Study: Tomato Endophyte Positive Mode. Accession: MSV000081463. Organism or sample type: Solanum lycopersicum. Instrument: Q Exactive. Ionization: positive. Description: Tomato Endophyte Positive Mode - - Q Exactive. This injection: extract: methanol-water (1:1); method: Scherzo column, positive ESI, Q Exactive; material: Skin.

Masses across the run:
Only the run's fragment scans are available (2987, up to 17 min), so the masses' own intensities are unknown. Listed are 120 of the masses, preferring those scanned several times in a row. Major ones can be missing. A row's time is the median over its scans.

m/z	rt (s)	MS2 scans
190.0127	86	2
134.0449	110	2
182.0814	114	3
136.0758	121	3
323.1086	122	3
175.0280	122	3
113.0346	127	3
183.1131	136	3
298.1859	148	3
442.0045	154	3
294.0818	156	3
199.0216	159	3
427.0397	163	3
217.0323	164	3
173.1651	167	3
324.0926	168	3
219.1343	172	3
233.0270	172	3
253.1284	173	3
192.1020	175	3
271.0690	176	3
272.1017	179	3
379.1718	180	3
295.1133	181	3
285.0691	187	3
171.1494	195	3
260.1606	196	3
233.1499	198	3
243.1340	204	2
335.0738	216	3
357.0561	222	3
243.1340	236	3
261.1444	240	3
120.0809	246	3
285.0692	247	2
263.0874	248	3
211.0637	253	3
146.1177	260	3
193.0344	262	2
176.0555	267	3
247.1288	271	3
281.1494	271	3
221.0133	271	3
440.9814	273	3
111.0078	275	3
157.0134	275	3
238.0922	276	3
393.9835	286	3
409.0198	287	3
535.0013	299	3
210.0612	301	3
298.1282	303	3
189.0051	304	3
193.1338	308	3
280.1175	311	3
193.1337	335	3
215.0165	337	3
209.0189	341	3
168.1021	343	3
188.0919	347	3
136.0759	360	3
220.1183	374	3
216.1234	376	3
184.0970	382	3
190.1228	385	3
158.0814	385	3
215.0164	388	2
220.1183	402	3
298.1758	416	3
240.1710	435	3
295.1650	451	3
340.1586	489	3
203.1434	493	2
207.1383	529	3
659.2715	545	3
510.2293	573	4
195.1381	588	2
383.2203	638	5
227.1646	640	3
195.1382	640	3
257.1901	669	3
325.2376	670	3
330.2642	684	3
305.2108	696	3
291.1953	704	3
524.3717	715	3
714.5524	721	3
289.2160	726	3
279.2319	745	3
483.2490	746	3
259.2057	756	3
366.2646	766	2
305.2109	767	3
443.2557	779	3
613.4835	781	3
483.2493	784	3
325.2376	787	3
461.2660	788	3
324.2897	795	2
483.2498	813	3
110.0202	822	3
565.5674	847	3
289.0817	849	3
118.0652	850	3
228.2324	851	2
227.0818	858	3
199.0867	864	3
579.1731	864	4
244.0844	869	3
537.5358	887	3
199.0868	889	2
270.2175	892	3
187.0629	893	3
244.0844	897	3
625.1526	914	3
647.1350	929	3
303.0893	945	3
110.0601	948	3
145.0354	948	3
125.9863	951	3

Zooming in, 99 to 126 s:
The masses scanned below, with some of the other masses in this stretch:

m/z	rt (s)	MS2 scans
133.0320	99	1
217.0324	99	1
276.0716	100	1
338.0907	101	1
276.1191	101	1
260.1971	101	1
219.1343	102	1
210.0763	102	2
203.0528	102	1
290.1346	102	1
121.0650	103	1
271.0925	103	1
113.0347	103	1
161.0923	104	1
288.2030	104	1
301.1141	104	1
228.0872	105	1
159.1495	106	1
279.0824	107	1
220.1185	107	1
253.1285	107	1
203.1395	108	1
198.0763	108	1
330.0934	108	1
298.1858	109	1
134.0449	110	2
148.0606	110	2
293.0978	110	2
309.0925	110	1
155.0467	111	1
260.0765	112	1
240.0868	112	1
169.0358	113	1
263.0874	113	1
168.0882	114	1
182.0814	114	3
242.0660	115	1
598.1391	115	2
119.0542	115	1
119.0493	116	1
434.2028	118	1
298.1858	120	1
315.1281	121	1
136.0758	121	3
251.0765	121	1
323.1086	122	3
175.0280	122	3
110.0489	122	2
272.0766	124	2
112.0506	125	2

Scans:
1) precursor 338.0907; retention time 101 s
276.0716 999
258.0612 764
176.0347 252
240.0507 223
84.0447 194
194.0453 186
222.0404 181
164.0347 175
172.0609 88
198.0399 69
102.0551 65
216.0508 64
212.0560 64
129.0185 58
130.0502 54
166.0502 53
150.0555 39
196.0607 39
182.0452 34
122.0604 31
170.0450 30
Formula only (level 4): ion C12H20NO8S+; adduct uncertain.
Peak formulas, by exact mass: 84.0447: C4H6NO+; 102.0551: C4H8NO2+; 129.0185: C5H5O4+; 130.0502: C5H8NO3+; 164.0347: C8H6NO3+; 166.0502: C8H8NO3+; 172.0609: C7H10NO4+ (loss of C5H10O4S); 176.0347: C9H6NO3+; 194.0453: C9H8NO4+; 198.0399: C8H8NO5+; 212.0560: C9H10NO5+; 216.0508: C8H10NO6+ (loss of C4H10O2S); 222.0404: C10H8NO5+; 240.0507: C10H10NO6+; 258.0612: C10H12NO7+; 276.0716: C10H14NO8+ (loss of C2H6S)

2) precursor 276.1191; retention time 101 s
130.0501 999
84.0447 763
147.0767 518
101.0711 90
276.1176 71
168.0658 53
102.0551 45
gamma-Glutamylglutamine, C10H17N3O6, [M+H]+, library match (level 2). SMILES N=C(O)CCC(N=C(O)CCC(N)C(=O)O)C(=O)O The isomer Glu-Gln (NC(=O)CCC(NC(=O)C(N)CCC(=O)O)C(=O)O) fits about as well. (Organic acids and derivatives / Carboxylic acids and derivatives).
Peak formulas, by exact mass: 84.0447: C4H6NO+ (loss of C6H12N2O5); 101.0711: C4H9N2O+ (loss of C6H9NO5); 102.0551: C4H8NO2+ (loss of C6H10N2O4); 130.0501: C5H8NO3+ (loss of C5H10N2O3); 147.0767: C5H11N2O3+ (loss of C5H7NO3); 168.0658: C8H10NO3+ (loss of C2H8N2O3); 276.1176: C10H18N3O6+ precursor

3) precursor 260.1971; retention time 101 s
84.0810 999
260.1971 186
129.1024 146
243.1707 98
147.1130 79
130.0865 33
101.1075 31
[M+H]+, C12H25N3O3, CC(C)CC(NC(=O)C(N)CCCCN)C(=O)O, H-Lys-Leu-OH [level 2] Regioisomers cannot be ruled out by MS2. (Organic acids and derivatives / Carboxylic acids and derivatives).
Peak formulas, by exact mass: 84.0810: C5H10N+ (loss of C7H16N2O3); 101.1075: C5H13N2+ (loss of C7H13NO3); 129.1024: C6H13N2O+ (loss of C6H13NO2); 130.0865: C6H12NO2+ (loss of C6H14N2O); 147.1130: C6H15N2O2+ (loss of C6H11NO); 243.1707: C12H23N2O3+ (loss of NH3); 260.1971: C12H26N3O3+ precursor

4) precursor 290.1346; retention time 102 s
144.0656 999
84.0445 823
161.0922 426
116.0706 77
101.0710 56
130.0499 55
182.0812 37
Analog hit: Glu-Gln | NC(=O)CCC(NC(=O)C(N)CCC(=O)O)C(=O)O | [M+H]+ | delta +14.0157 | +CH2. Ion C11H20N3O6+, neutral C11H19N3O6. Reads as one more CH2 (methylated form or homolog).
Peak formulas, by exact mass: 84.0445: C4H6NO+; 101.0710: C4H9N2O+ (loss of C7H11NO5); 116.0706: C5H10NO2+ (loss of C6H10N2O4); 130.0499: C5H8NO3+ (loss of C6H12N2O3); 144.0656: C6H10NO3+ (loss of C5H10N2O3); 161.0922: C6H13N2O3+ (loss of C5H7NO3); 182.0812: C9H12NO3+ (loss of C2H8N2O3)

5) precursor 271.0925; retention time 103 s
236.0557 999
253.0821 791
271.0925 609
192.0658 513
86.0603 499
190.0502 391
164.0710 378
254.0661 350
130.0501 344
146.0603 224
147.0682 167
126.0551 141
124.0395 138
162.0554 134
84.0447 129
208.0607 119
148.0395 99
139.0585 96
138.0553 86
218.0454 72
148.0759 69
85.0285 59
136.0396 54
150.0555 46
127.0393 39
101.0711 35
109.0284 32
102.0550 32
C11H15N2O6+; most likely C11H14N2O6 as [M+H]+. No structure assigned. Likely class: Carboxylic acids and derivatives.
Peak formulas, by exact mass: 84.0447: C4H6NO+ (loss of C7H9NO5); 85.0285: C4H5O2+ (loss of C7H10N2O4); 86.0603: C4H8NO+ (loss of C7H7NO5); 124.0395: C6H6NO2+ (loss of C5H9NO4); 126.0551: C6H8NO2+ (loss of C5H7NO4); 130.0501: C5H8NO3+ (loss of C6H7NO3); 136.0396: C7H6NO2+ (loss of C4H9NO4); 138.0553: C7H8NO2+ (loss of C4H7NO4); 146.0603: C9H8NO+ (loss of C2H7NO5); 147.0682: C9H9NO+•; 148.0395: C8H6NO2+ (loss of C3H9NO4); 148.0759: C9H10NO+ (loss of C2H5NO5); 150.0555: C8H8NO2+ (loss of C3H7NO4); 162.0554: C9H8NO2+ (loss of C2H7NO4); 164.0710: C9H10NO2+ (loss of C2H5NO4); 190.0502: C10H8NO3+; 192.0658: C10H10NO3+ (loss of CH5NO3); 208.0607: C10H10NO4+ (loss of CH5NO2); 218.0454: C11H8NO4+ (loss of 2 H2O + NH3); 236.0557: C11H10NO5+ (loss of H2O + NH3); 253.0821: C11H13N2O5+ (loss of H2O); 254.0661: C11H12NO6+ (loss of NH3); 271.0925: C11H15N2O6+ precursor

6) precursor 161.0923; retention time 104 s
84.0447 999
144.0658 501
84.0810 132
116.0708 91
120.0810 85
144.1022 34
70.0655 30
The ion is C6H13N2O3+. Likely class: Carboxylic acids and derivatives.
Peak formulas, by exact mass: 84.0447: C4H6NO+ (loss of C2H7NO2); 84.0810: C5H10N+ (loss of CH3NO3); 116.0708: C5H10NO2+ (loss of CH3NO); 144.0658: C6H10NO3+ (loss of NH3)

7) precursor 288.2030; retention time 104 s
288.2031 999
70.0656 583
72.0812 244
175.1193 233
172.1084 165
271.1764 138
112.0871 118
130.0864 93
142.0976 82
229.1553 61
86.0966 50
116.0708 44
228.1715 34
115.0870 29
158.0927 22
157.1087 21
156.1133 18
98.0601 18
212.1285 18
C12H26N5O3+; most likely C12H25N5O3 as [M+H]+. No structure assigned. Likely class: Carboxylic acids and derivatives.
Peak formulas, by exact mass: 70.0656: C4H8N+; 72.0812: C4H10N+; 86.0966: C5H12N+; 112.0871: C5H10N3+ (loss of C7H16N2O3); 115.0870: C5H11N2O+ (loss of C7H15N3O2); 116.0708: C5H10NO2+ (loss of C7H16N4O); 130.0864: C6H12NO2+ (loss of C6H14N4O); 142.0976: C6H12N3O+ (loss of C6H14N2O2); 172.1084: C7H14N3O2+ (loss of C5H12N2O); 175.1193: C6H15N4O2+ (loss of C6H11NO); 228.1715: C11H22N3O2+ (loss of CH4N2O); 229.1553: C11H21N2O3+ (loss of CH5N3); 271.1764: C12H23N4O3+ (loss of NH3); 288.2031: C12H26N5O3+ precursor

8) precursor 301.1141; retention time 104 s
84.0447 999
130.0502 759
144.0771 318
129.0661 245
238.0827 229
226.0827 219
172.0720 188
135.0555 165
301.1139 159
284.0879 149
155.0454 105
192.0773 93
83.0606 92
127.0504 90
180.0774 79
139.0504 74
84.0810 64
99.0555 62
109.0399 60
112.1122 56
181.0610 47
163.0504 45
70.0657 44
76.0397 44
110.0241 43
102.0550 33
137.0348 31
C11H17N4O6+; most likely C11H16N4O6 as [M+H]+. No structure assigned. Likely class: Carboxylic acids and derivatives.
Structure candidates for C11H16N4O6 [M+H]+, most likely first: N#CCC(NC(=O)CCC(N)C(=O)O)C(=O)NCC(=O)O (in silico) 0.11; something else 0.89
Peak formulas, by exact mass: 70.0657: C4H8N+; 76.0397: C2H6NO2+; 83.0606: C4H7N2+; 84.0447: C4H6NO+; 84.0810: C5H10N+; 99.0555: C4H7N2O+; 109.0399: C5H5N2O+ (loss of C6H12N2O5); 110.0241: C5H4NO2+ (loss of C6H13N3O4); 112.1122: C7H14N+ (loss of C4H3N3O6); 127.0504: C5H7N2O2+ (loss of C6H10N2O4); 129.0661: C5H9N2O2+ (loss of C6H8N2O4); 130.0502: C5H8NO3+ (loss of C6H9N3O3); 135.0555: C7H7N2O+ (loss of C4H10N2O5); 139.0504: C6H7N2O2+ (loss of C5H10N2O4); 144.0771: C5H10N3O2+ (loss of C6H7NO4); 155.0454: C6H7N2O3+ (loss of C5H10N2O3); 163.0504: C8H7N2O2+ (loss of C3H10N2O4); 172.0720: C6H10N3O3+ (loss of C5H7NO3); 180.0774: C8H10N3O2+ (loss of C3H7NO4); 181.0610: C8H9N2O3+ (loss of C3H8N2O3); 192.0773: C9H10N3O2+ (loss of C2H7NO4); 226.0827: C9H12N3O4+ (loss of C2H5NO2); 238.0827: C10H12N3O4+ (loss of CH5NO2); 284.0879: C11H14N3O6+ (loss of NH3); 301.1139: C11H17N4O6+ precursor

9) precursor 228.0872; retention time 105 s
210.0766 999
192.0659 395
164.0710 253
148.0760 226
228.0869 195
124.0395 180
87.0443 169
C10H14NO5+; most likely C10H13NO5 as [M+H]+. No structure assigned.
Peak formulas, by exact mass: 87.0443: C4H7O2+ (loss of C6H7NO3); 124.0395: C6H6NO2+ (loss of C4H8O3); 148.0760: C9H10NO+ (loss of CH4O4); 164.0710: C9H10NO2+ (loss of CH2O2 + H2O); 192.0659: C10H10NO3+ (loss of 2 H2O); 210.0766: C10H12NO4+ (loss of H2O); 228.0869: C10H14NO5+ precursor

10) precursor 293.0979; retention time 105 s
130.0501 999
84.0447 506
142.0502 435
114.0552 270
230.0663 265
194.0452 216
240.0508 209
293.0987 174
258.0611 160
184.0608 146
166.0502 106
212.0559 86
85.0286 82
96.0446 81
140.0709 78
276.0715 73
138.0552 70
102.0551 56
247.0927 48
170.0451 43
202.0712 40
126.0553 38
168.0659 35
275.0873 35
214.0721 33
C10H17N2O8+; most likely C10H16N2O8 as [M+H]+. No structure assigned. Likely class: Carboxylic acids and derivatives.
Peak formulas, by exact mass: 84.0447: C4H6NO+; 85.0286: C4H5O2+; 96.0446: C5H6NO+ (loss of C5H11NO7); 102.0551: C4H8NO2+ (loss of C6H9NO6); 114.0552: C5H8NO2+ (loss of C5H9NO6); 130.0501: C5H8NO3+ (loss of C5H9NO5); 138.0552: C7H8NO2+ (loss of C3H9NO6); 140.0709: C7H10NO2+ (loss of C3H7NO6); 142.0502: C6H8NO3+ (loss of C4H9NO5); 166.0502: C8H8NO3+; 170.0451: C7H8NO4+ (loss of C3H9NO4); 184.0608: C8H10NO4+ (loss of C2H7NO4); 194.0452: C9H8NO4+; 212.0559: C9H10NO5+; 230.0663: C9H12NO6+ (loss of CH5NO2); 240.0508: C10H10NO6+ (loss of 2 H2O + NH3); 247.0927: C9H15N2O6+ (loss of CH2O2); 258.0611: C10H12NO7+ (loss of H2O + NH3); 276.0715: C10H14NO8+ (loss of NH3); 293.0987: C10H17N2O8+ precursor

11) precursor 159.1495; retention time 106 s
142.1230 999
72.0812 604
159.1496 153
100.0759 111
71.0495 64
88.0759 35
C8H19N2O+; most likely C8H18N2O as [M+H]+. No structure assigned. Likely class: Carboximidic acids and derivatives.
Structure candidates for C8H18N2O [M+H]+, most likely first: CCC=C(O)NCCCCN (in silico) 0.12; something else 0.88
Peak formulas, by exact mass: 71.0495: C4H7O+ (loss of C4H12N2); 72.0812: C4H10N+ (loss of C4H9NO); 100.0759: C5H10NO+ (loss of C3H9N); 142.1230: C8H16NO+ (loss of NH3); 159.1496: C8H19N2O+ precursor

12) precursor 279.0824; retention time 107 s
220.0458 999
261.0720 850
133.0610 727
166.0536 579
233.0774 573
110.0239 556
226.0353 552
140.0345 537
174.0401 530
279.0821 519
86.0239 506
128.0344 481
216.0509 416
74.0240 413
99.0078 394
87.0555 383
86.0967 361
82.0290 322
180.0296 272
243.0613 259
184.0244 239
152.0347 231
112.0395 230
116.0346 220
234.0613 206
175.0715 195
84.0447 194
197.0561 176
C9H15N2O8+; most likely C9H14N2O8 as [M+H]+. No structure assigned.
Structure candidates for C9H14N2O8 [M+H]+, most likely first: NC(=O)CC(NC(C(=O)O)C(O)CC(=O)O)C(=O)O (in silico) 0.13; something else 0.87
Peak formulas, by exact mass: 74.0240: C2H4NO2+; 82.0290: C4H4NO+ (loss of C5H11NO7); 84.0447: C4H6NO+ (loss of C5H9NO7); 86.0239: C3H4NO2+ (loss of C6H11NO6); 86.0967: C5H12N+ (loss of C4H3NO8); 87.0555: C3H7N2O+ (loss of C6H8O7); 99.0078: C4H3O3+ (loss of C5H12N2O5); 110.0239: C5H4NO2+ (loss of C4H11NO6); 112.0395: C5H6NO2+ (loss of C4H9NO6); 116.0346: C4H6NO3+ (loss of C5H9NO5); 128.0344: C5H6NO3+ (loss of C4H9NO5); 133.0610: C4H9N2O3+ (loss of C5H6O5); 140.0345: C6H6NO3+ (loss of C3H9NO5); 152.0347: C7H6NO3+; 174.0401: C6H8NO5+ (loss of C3H7NO3); 175.0715: C6H11N2O4+ (loss of C3H4O4); 180.0296: C8H6NO4+; 184.0244: C7H6NO5+; 197.0561: C8H9N2O4+; 216.0509: C8H10NO6+ (loss of CH5NO2); 220.0458: C7H10NO7+ (loss of C2H5NO); 226.0353: C9H8NO6+ (loss of 2 H2O + NH3); 233.0774: C8H13N2O6+ (loss of CH2O2); 234.0613: C8H12NO7+ (loss of CH3NO); 243.0613: C9H11N2O6+ (loss of 2 H2O); 261.0720: C9H13N2O7+ (loss of H2O); 279.0821: C9H15N2O8+ precursor

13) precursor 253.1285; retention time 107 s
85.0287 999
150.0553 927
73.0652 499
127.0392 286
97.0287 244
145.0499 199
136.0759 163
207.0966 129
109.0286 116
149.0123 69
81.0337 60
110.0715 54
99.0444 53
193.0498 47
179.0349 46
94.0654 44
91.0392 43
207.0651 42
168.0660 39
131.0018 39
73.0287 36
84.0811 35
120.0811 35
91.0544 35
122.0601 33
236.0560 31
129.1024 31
Neutral losses: C6H12O6 to 73.0652. By mass alone: 136.0759 C8H10NO+, 110.0715 C5H8N3+, 73.0652 C4H9O+. No formula scored well. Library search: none.

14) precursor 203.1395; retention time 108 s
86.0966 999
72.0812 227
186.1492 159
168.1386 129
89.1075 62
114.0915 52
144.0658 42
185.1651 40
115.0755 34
C9H19N2O3+; most likely C9H18N2O3 as [M+H]+. No structure assigned. Likely class: Carboxylic acids and derivatives.
Structure candidates for C9H18N2O3 [M+H]+, most likely first: Leu-ala, CC(C)CC(N)C(=O)NC(C)C(=O)O 0.07; 5-(4-aminobutylamino)-5-oxopentanoic acid, NCCCCNC(=O)CCCC(=O)O (in silico) 0.06; something else 0.87
Peak formulas, by exact mass: 72.0812: C4H10N+ (loss of C5H9NO3); 86.0966: C5H12N+ (loss of C4H7NO3); 89.1075: C4H13N2+ (loss of C5H6O3); 114.0915: C6H12NO+ (loss of C3H7NO2); 144.0658: C6H10NO3+ (loss of C3H9N)

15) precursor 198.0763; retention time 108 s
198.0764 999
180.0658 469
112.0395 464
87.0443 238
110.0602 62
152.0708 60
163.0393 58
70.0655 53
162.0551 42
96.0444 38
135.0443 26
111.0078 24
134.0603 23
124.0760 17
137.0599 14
C9H12NO4+; most likely C9H11NO4 as [M+H]+. No structure assigned.
Peak formulas, by exact mass: 70.0655: C4H8N+ (loss of C5H4O4); 87.0443: C4H7O2+ (loss of C5H5NO2); 96.0444: C5H6NO+ (loss of C4H6O3); 110.0602: C6H8NO+ (loss of C3H4O3); 111.0078: C5H3O3+ (loss of C4H9NO); 112.0395: C5H6NO2+ (loss of C4H6O2); 134.0603: C8H8NO+ (loss of CH2O2 + H2O); 135.0443: C8H7O2+ (loss of CH5NO2); 152.0708: C8H10NO2+ (loss of CH2O2); 162.0551: C9H8NO2+ (loss of 2 H2O); 163.0393: C9H7O3+ (loss of H2O + NH3); 180.0658: C9H10NO3+ (loss of H2O); 198.0764: C9H12NO4+ precursor

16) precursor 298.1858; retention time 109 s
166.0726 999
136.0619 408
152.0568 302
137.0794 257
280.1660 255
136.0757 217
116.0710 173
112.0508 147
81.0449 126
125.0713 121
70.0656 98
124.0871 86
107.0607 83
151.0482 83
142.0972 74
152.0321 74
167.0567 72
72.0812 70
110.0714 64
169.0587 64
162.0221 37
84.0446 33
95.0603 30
By mass alone: 167.0567 C6H7N4O2+, 166.0726 C6H8N5O+, 142.0972 C6H12N3O+, 136.0619 C5H6N5+, 125.0713 C6H9N2O+, 124.0871 C6H10N3+, 116.0710 C5H10NO2+, 112.0508 C4H6N3O+, 110.0714 C5H8N3+, 107.0607 C6H7N2+, 81.0449 C4H5N2+, 72.0812 C4H10N+, 70.0656 C4H8N+. No formula scored well. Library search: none.

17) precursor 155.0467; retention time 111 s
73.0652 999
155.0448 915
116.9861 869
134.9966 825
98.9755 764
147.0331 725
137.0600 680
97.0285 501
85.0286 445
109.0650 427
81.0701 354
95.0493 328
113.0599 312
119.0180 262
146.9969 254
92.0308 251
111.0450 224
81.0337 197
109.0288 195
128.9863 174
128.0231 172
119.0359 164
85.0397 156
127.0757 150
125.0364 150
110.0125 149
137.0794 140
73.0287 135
Neutral losses: CH2O to 125.0364. By mass alone: 109.0288 C6H5O2+, 97.0285 C5H5O2+, 85.0397 C3H5N2O+, 85.0286 C4H5O2+, 81.0337 C5H5O+, 73.0652 C4H9O+, 73.0287 C3H5O2+. No formula scored well. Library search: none.

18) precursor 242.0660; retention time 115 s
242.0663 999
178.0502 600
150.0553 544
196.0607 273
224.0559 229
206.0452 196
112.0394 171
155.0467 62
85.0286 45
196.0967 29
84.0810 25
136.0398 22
The ion is C10H12NO6+. Likely class: Carboxylic acids and derivatives.
Peak formulas, by exact mass: 85.0286: C4H5O2+ (loss of C6H7NO4); 112.0394: C5H6NO2+ (loss of C5H6O4); 150.0553: C8H8NO2+ (loss of C2H4O4); 178.0502: C9H8NO3+ (loss of CH2O2 + H2O); 196.0607: C9H10NO4+ (loss of CH2O2); 206.0452: C10H8NO4+ (loss of 2 H2O); 224.0559: C10H10NO5+ (loss of H2O); 242.0663: C10H12NO6+ precursor

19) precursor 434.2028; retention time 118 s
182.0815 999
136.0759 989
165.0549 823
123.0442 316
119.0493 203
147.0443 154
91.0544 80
Precursor ion composition C19H32NO10+; no structure assigned.
Peak formulas, by exact mass: 91.0544: C7H7+; 119.0493: C8H7O+; 123.0442: C7H7O2+; 147.0443: C9H7O2+; 165.0549: C9H9O3+; 182.0815: C9H12NO3+

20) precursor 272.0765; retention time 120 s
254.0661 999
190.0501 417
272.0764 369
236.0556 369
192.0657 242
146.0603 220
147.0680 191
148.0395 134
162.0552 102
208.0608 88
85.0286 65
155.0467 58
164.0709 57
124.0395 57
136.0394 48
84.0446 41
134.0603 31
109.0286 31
The ion is C11H14NO7+. Likely class: Carboxylic acids and derivatives.
Peak formulas, by exact mass: 84.0446: C4H6NO+ (loss of C7H8O6); 85.0286: C4H5O2+ (loss of C7H9NO5); 124.0395: C6H6NO2+ (loss of C5H8O5); 136.0394: C7H6NO2+ (loss of C4H8O5); 146.0603: C9H8NO+ (loss of C2H6O6); 147.0680: C9H9NO+•; 148.0395: C8H6NO2+ (loss of C3H8O5); 162.0552: C9H8NO2+ (loss of C2H6O5); 164.0709: C9H10NO2+ (loss of C2H4O5); 190.0501: C10H8NO3+; 192.0657: C10H10NO3+ (loss of CH4O4); 208.0608: C10H10NO4+ (loss of CH2O2 + H2O); 236.0556: C11H10NO5+ (loss of 2 H2O); 254.0661: C11H12NO6+ (loss of H2O); 272.0764: C11H14NO7+ precursor

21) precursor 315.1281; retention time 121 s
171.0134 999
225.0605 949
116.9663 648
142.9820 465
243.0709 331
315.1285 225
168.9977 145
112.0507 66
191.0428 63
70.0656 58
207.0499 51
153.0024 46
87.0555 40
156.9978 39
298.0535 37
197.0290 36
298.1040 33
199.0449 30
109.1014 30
By mass alone: 112.0507 C4H6N3O+, 70.0656 C4H8N+. No formula scored well. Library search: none.

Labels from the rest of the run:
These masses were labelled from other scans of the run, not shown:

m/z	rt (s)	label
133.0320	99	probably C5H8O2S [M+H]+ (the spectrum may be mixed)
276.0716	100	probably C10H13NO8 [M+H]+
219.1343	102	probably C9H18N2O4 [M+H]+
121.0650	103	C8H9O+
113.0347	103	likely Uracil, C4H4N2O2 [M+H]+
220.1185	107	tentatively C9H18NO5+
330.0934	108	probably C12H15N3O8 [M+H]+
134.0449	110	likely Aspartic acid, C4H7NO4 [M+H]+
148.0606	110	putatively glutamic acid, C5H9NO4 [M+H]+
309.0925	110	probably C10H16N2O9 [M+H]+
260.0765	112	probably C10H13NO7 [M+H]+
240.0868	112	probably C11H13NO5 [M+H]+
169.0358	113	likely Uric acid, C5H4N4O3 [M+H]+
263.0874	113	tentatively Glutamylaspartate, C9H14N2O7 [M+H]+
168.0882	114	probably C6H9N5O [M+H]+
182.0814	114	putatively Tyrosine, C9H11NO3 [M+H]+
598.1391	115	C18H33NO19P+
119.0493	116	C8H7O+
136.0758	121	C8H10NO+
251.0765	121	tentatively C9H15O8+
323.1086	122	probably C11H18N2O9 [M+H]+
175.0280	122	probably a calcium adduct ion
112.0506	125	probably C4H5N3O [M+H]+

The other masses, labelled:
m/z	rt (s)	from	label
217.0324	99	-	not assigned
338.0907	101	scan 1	C12H20NO8S+
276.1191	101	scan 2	putatively gamma-Glutamylglutamine or an isomer, C10H17N3O6 [M+H]+
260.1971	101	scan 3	putatively H-Lys-Leu-OH or an isomer, C12H25N3O3 [M+H]+
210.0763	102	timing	probably [M+H-H2O]+ of the molecule that gives 228.0872 (C10H13NO5)
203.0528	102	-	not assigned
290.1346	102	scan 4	probably C11H19N3O6 [M+H]+
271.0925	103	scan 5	probably C11H14N2O6 [M+H]+
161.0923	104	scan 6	C6H13N2O3+
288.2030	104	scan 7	probably C12H25N5O3 [M+H]+
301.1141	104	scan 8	probably C11H16N4O6 [M+H]+
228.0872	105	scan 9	probably C10H13NO5 [M+H]+
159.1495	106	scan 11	probably C8H18N2O [M+H]+
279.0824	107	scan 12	probably C9H14N2O8 [M+H]+
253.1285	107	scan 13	not assigned
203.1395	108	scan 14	probably C9H18N2O3 [M+H]+
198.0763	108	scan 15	probably C9H11NO4 [M+H]+
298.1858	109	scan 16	not assigned
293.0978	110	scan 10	probably C10H16N2O8 [M+H]+
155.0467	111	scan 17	not assigned
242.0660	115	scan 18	C10H12NO6+
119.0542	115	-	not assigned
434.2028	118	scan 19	C19H32NO10+
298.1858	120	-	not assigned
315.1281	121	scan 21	not assigned
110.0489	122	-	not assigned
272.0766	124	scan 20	C11H14NO7+

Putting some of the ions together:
- At 105 s, 2 masses probably come from one molecule, C10H13NO5: 228.0872 [M+H]+ and 210.0763 [M+H-H2O]+.